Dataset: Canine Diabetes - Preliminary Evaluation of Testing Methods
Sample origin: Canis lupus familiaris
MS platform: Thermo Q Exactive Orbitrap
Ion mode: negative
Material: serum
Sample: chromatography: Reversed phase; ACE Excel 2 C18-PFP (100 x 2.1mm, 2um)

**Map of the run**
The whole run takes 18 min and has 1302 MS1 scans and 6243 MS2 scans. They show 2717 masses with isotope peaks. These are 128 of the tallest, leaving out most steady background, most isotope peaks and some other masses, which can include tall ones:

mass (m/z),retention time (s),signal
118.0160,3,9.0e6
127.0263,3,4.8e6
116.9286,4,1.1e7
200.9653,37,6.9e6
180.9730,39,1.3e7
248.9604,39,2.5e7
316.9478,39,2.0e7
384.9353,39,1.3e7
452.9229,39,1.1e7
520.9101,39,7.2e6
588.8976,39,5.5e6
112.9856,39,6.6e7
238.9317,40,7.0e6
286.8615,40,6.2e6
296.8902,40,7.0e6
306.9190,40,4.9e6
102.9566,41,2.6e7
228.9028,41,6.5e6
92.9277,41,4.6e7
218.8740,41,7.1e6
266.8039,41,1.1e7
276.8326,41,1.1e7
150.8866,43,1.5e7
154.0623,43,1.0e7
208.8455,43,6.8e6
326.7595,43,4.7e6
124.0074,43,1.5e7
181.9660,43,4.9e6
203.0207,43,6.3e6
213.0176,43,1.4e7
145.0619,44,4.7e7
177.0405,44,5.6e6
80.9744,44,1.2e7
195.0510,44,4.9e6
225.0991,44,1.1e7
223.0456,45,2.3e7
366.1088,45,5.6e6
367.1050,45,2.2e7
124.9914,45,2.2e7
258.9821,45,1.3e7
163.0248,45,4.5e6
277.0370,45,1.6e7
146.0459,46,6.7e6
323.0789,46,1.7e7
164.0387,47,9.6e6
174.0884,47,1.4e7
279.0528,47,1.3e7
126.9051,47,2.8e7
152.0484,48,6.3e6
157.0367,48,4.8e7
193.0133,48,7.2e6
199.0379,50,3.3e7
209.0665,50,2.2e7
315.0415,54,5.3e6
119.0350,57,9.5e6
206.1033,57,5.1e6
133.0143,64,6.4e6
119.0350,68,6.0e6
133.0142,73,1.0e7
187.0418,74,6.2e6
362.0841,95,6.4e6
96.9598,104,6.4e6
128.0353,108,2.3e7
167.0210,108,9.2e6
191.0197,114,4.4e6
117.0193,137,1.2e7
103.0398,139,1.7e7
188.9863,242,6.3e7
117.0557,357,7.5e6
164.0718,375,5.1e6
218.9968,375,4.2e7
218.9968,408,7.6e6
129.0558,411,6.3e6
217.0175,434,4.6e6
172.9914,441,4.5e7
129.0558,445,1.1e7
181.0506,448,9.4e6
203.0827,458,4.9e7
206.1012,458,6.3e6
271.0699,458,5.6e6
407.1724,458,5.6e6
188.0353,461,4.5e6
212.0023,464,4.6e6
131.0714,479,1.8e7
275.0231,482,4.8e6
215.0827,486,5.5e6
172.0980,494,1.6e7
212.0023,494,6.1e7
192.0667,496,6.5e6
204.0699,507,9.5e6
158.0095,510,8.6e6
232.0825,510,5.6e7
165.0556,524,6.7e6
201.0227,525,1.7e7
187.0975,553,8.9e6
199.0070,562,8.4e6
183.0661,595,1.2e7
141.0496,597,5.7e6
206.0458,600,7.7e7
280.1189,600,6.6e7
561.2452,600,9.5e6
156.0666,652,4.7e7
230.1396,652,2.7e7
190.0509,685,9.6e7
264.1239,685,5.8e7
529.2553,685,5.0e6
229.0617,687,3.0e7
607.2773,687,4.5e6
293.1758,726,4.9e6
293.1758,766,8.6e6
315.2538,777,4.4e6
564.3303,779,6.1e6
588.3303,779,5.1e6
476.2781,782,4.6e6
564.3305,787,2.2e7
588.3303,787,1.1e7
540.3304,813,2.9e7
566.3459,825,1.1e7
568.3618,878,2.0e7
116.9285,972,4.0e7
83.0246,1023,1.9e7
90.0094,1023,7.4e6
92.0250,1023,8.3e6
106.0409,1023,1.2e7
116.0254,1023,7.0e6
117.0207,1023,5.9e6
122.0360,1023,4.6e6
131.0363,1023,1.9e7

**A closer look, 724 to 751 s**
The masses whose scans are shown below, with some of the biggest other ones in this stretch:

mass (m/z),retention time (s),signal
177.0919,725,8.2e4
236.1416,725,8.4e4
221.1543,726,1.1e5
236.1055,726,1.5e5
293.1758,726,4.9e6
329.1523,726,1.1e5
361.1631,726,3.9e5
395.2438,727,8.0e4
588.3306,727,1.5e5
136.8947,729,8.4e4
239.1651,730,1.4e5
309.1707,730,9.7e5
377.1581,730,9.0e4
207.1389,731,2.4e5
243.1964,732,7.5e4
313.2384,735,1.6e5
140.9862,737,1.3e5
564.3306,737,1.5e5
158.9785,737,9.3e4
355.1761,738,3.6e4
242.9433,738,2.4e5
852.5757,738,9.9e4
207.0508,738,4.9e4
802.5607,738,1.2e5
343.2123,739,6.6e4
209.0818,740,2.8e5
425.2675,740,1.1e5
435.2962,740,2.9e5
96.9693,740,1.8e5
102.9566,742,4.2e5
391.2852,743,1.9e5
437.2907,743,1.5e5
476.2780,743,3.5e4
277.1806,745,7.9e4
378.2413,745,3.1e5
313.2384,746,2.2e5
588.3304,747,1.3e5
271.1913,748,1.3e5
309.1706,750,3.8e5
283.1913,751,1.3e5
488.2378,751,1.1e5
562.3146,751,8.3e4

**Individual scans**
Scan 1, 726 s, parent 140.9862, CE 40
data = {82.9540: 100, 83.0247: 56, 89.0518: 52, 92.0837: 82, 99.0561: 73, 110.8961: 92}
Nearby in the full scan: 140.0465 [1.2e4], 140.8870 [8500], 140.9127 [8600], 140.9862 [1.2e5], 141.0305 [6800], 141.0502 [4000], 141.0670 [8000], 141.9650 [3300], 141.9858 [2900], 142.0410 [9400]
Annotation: Likely inorganic or metal-containing ion. A better scan would help confirm this. Estimated probability 0.78.

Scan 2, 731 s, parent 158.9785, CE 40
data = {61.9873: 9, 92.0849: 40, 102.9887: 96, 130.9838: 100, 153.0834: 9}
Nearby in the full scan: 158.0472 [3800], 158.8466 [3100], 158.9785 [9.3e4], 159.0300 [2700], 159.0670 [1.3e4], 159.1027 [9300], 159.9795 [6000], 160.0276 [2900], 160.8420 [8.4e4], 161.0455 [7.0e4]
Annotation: Likely magnesium adduct ion: MgC3H3O6-. A better scan would help confirm this. Estimated probability 0.84.

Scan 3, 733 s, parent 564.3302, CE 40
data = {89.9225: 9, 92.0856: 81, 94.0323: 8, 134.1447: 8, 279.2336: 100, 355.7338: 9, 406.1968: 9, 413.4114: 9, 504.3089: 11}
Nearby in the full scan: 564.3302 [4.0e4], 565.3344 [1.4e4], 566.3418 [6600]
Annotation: Peaks explained: 504.3089 C25H47NO7P-, 279.2336 C18H31O2-. [M+HCOO]- of LPC 18:2, C26H50NO7P (rule-based lipid annotation). Double-bond position and branching are not determined.

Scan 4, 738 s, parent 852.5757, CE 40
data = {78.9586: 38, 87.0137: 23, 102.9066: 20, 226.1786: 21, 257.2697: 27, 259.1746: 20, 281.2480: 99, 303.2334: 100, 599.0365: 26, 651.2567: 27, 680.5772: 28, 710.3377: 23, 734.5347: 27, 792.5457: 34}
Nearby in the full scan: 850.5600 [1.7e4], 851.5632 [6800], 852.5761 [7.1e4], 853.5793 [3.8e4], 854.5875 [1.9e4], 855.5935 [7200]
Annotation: Lipid PC 38:5 (C46H82NO8P, [M+HCOO]-); chains and positions are not fixed. Estimated probability 1.00.

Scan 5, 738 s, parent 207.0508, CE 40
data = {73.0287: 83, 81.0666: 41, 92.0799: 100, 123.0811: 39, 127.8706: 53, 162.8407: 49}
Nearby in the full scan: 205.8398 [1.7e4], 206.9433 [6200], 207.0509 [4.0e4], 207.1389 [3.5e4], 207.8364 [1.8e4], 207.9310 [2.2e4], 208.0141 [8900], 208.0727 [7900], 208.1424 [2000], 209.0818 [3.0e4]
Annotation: Ion formula C7H11O7-; adduct and structure open. A better scan would help confirm this. The spectrum may be mixed.

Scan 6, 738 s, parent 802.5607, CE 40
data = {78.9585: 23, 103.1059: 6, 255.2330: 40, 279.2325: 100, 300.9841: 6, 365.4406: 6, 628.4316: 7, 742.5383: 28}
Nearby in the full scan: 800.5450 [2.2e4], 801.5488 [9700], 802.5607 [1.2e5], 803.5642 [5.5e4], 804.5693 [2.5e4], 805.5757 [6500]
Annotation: PC 16:0_18:2, C42H80NO8P, [M+HCOO]-; phosphatidylcholine by its class-specific fragments. Double-bond positions are not determined.

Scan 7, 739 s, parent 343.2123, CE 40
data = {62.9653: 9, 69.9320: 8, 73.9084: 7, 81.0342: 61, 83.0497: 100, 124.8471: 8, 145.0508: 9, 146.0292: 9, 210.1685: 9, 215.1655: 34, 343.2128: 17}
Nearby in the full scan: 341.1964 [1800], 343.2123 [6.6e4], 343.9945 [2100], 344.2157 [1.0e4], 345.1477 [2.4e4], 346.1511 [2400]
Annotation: Ion C18H31O6-, likely [M-H]- of C18H32O6; structure open. Estimated probability 0.97.
Candidates for C18H32O6 [M-H]-, with the chance of each:
- O=C(O)CCCCCCCCCCCOC(=O)CCCCC(=O)O (in silico) 16%
- something else 84%

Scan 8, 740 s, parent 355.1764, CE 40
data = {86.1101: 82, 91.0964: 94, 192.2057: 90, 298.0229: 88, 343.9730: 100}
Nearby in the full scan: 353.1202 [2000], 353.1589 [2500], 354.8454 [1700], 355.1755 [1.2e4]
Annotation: Ion formula probably C18H27O7-. Another ion of the same compound would help confirm this. Some main peaks are unassigned, so the spectrum may be mixed.

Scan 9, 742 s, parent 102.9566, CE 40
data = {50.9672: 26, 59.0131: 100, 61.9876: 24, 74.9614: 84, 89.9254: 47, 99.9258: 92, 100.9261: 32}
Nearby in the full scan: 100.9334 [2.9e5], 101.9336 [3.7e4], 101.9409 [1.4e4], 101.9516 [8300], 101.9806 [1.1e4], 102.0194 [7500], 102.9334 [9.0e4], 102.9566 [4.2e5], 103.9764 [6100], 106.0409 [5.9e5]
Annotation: Likely inorganic or metal-containing ion. Estimated probability 0.80.

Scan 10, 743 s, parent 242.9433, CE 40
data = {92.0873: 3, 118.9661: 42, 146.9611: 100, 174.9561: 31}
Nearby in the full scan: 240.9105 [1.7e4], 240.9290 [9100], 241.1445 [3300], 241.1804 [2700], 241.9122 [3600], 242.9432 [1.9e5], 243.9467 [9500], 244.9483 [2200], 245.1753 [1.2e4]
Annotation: Likely inorganic or metal-containing ion. A better scan would help confirm this. Estimated probability 0.78.

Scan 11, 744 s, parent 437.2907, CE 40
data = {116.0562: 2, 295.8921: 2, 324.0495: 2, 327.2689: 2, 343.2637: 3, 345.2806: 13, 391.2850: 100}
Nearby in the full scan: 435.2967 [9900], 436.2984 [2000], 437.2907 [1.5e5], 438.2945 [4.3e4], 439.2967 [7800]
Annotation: Ion formula C25H41O6-; adduct and structure open. Estimated probability 1.00. Class: Steroids and steroid derivatives.

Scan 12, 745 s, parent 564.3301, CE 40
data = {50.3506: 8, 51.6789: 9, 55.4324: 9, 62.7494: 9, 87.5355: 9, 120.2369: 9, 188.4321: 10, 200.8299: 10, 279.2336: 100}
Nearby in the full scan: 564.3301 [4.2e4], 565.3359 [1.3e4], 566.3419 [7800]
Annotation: Probably LPC 18:2, C26H50NO7P, as [M+HCOO]-. A better scan would help confirm this. Estimated probability 0.77.

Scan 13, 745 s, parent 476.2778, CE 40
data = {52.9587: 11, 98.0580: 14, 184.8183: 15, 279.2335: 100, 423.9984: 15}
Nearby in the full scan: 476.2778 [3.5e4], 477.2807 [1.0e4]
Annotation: Probably LPE 18:2, C23H44NO7P, as [M-H]-. Estimated probability 0.81.

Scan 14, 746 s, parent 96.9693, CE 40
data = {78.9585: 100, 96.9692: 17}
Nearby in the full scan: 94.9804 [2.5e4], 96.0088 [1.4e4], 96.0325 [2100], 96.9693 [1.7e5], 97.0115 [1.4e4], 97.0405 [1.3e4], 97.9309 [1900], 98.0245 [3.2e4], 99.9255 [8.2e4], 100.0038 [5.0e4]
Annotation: Ion formula H2O4P-; adduct and structure open. May be an in-source fragment. Estimated probability 0.98.

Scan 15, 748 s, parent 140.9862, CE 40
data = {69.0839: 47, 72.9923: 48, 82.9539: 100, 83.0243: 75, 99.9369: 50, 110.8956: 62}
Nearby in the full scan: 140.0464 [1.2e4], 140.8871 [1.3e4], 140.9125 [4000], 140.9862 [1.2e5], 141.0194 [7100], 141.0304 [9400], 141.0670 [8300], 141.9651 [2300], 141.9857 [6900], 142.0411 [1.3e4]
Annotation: Likely inorganic or metal-containing ion. A better scan would help confirm this. Estimated probability 0.78.

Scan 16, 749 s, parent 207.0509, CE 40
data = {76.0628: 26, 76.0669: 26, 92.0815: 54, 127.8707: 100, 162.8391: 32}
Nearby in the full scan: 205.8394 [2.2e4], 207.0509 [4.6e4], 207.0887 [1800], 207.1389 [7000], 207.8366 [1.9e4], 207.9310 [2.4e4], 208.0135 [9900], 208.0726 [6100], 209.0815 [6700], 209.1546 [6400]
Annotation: Ion formula probably C7H11O7-. Some main peaks are unassigned, so the spectrum may be mixed.

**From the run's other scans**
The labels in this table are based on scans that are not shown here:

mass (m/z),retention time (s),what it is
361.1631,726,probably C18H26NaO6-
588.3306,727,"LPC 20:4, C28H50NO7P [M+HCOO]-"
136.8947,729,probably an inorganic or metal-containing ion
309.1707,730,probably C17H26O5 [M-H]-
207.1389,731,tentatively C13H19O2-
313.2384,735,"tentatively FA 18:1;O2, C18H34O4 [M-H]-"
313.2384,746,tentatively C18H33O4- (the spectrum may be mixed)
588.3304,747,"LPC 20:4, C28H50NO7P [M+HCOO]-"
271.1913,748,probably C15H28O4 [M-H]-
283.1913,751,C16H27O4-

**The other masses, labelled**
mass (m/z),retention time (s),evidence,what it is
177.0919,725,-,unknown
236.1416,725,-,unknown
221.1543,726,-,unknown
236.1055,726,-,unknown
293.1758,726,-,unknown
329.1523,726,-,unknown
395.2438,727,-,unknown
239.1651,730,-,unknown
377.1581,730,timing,probably [M-H+HCOONa]- of the molecule that gives 309.1707 (C17H26O5)
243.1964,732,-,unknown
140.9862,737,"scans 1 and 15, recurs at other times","probably an inorganic or metal-containing ion (perhaps background, or a peak's tail)"
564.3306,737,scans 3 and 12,"LPC 18:2, C26H50NO7P [M+HCOO]-"
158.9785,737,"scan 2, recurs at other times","probably a magnesium adduct ion (perhaps background, or a peak's tail)"
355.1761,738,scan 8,tentatively C18H27O7- (the spectrum may be mixed)
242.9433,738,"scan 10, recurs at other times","probably an inorganic or metal-containing ion (perhaps background, or a peak's tail)"
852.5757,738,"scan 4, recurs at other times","PC 38:5, C46H82NO8P [M+HCOO]- (perhaps background, or a peak's tail)"
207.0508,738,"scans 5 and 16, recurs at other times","probably C7H11O7- (the spectrum may be mixed) (perhaps background, or a peak's tail)"
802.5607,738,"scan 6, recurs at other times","PC 16:0_18:2, C42H80NO8P [M+HCOO]- (perhaps background, or a peak's tail)"
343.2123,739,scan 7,probably C18H32O6 [M-H]-
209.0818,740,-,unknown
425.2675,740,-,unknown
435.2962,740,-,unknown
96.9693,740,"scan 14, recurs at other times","probably H2O4P- (perhaps background, or a peak's tail)"
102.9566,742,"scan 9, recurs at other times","probably an inorganic or metal-containing ion (perhaps background, or a peak's tail)"
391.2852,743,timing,probably an in-source fragment of the molecule that gives 437.2907 (C25H41O6-)
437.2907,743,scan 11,C25H41O6-
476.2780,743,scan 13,"likely LPE 18:2, C23H44NO7P [M-H]-"
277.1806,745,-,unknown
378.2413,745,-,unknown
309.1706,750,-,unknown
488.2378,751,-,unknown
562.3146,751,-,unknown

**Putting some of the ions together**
- At 730 s, 2 masses probably come from one molecule, C17H26O5: 309.1707 [M-H]- and 377.1581 [M-H+HCOONa]-.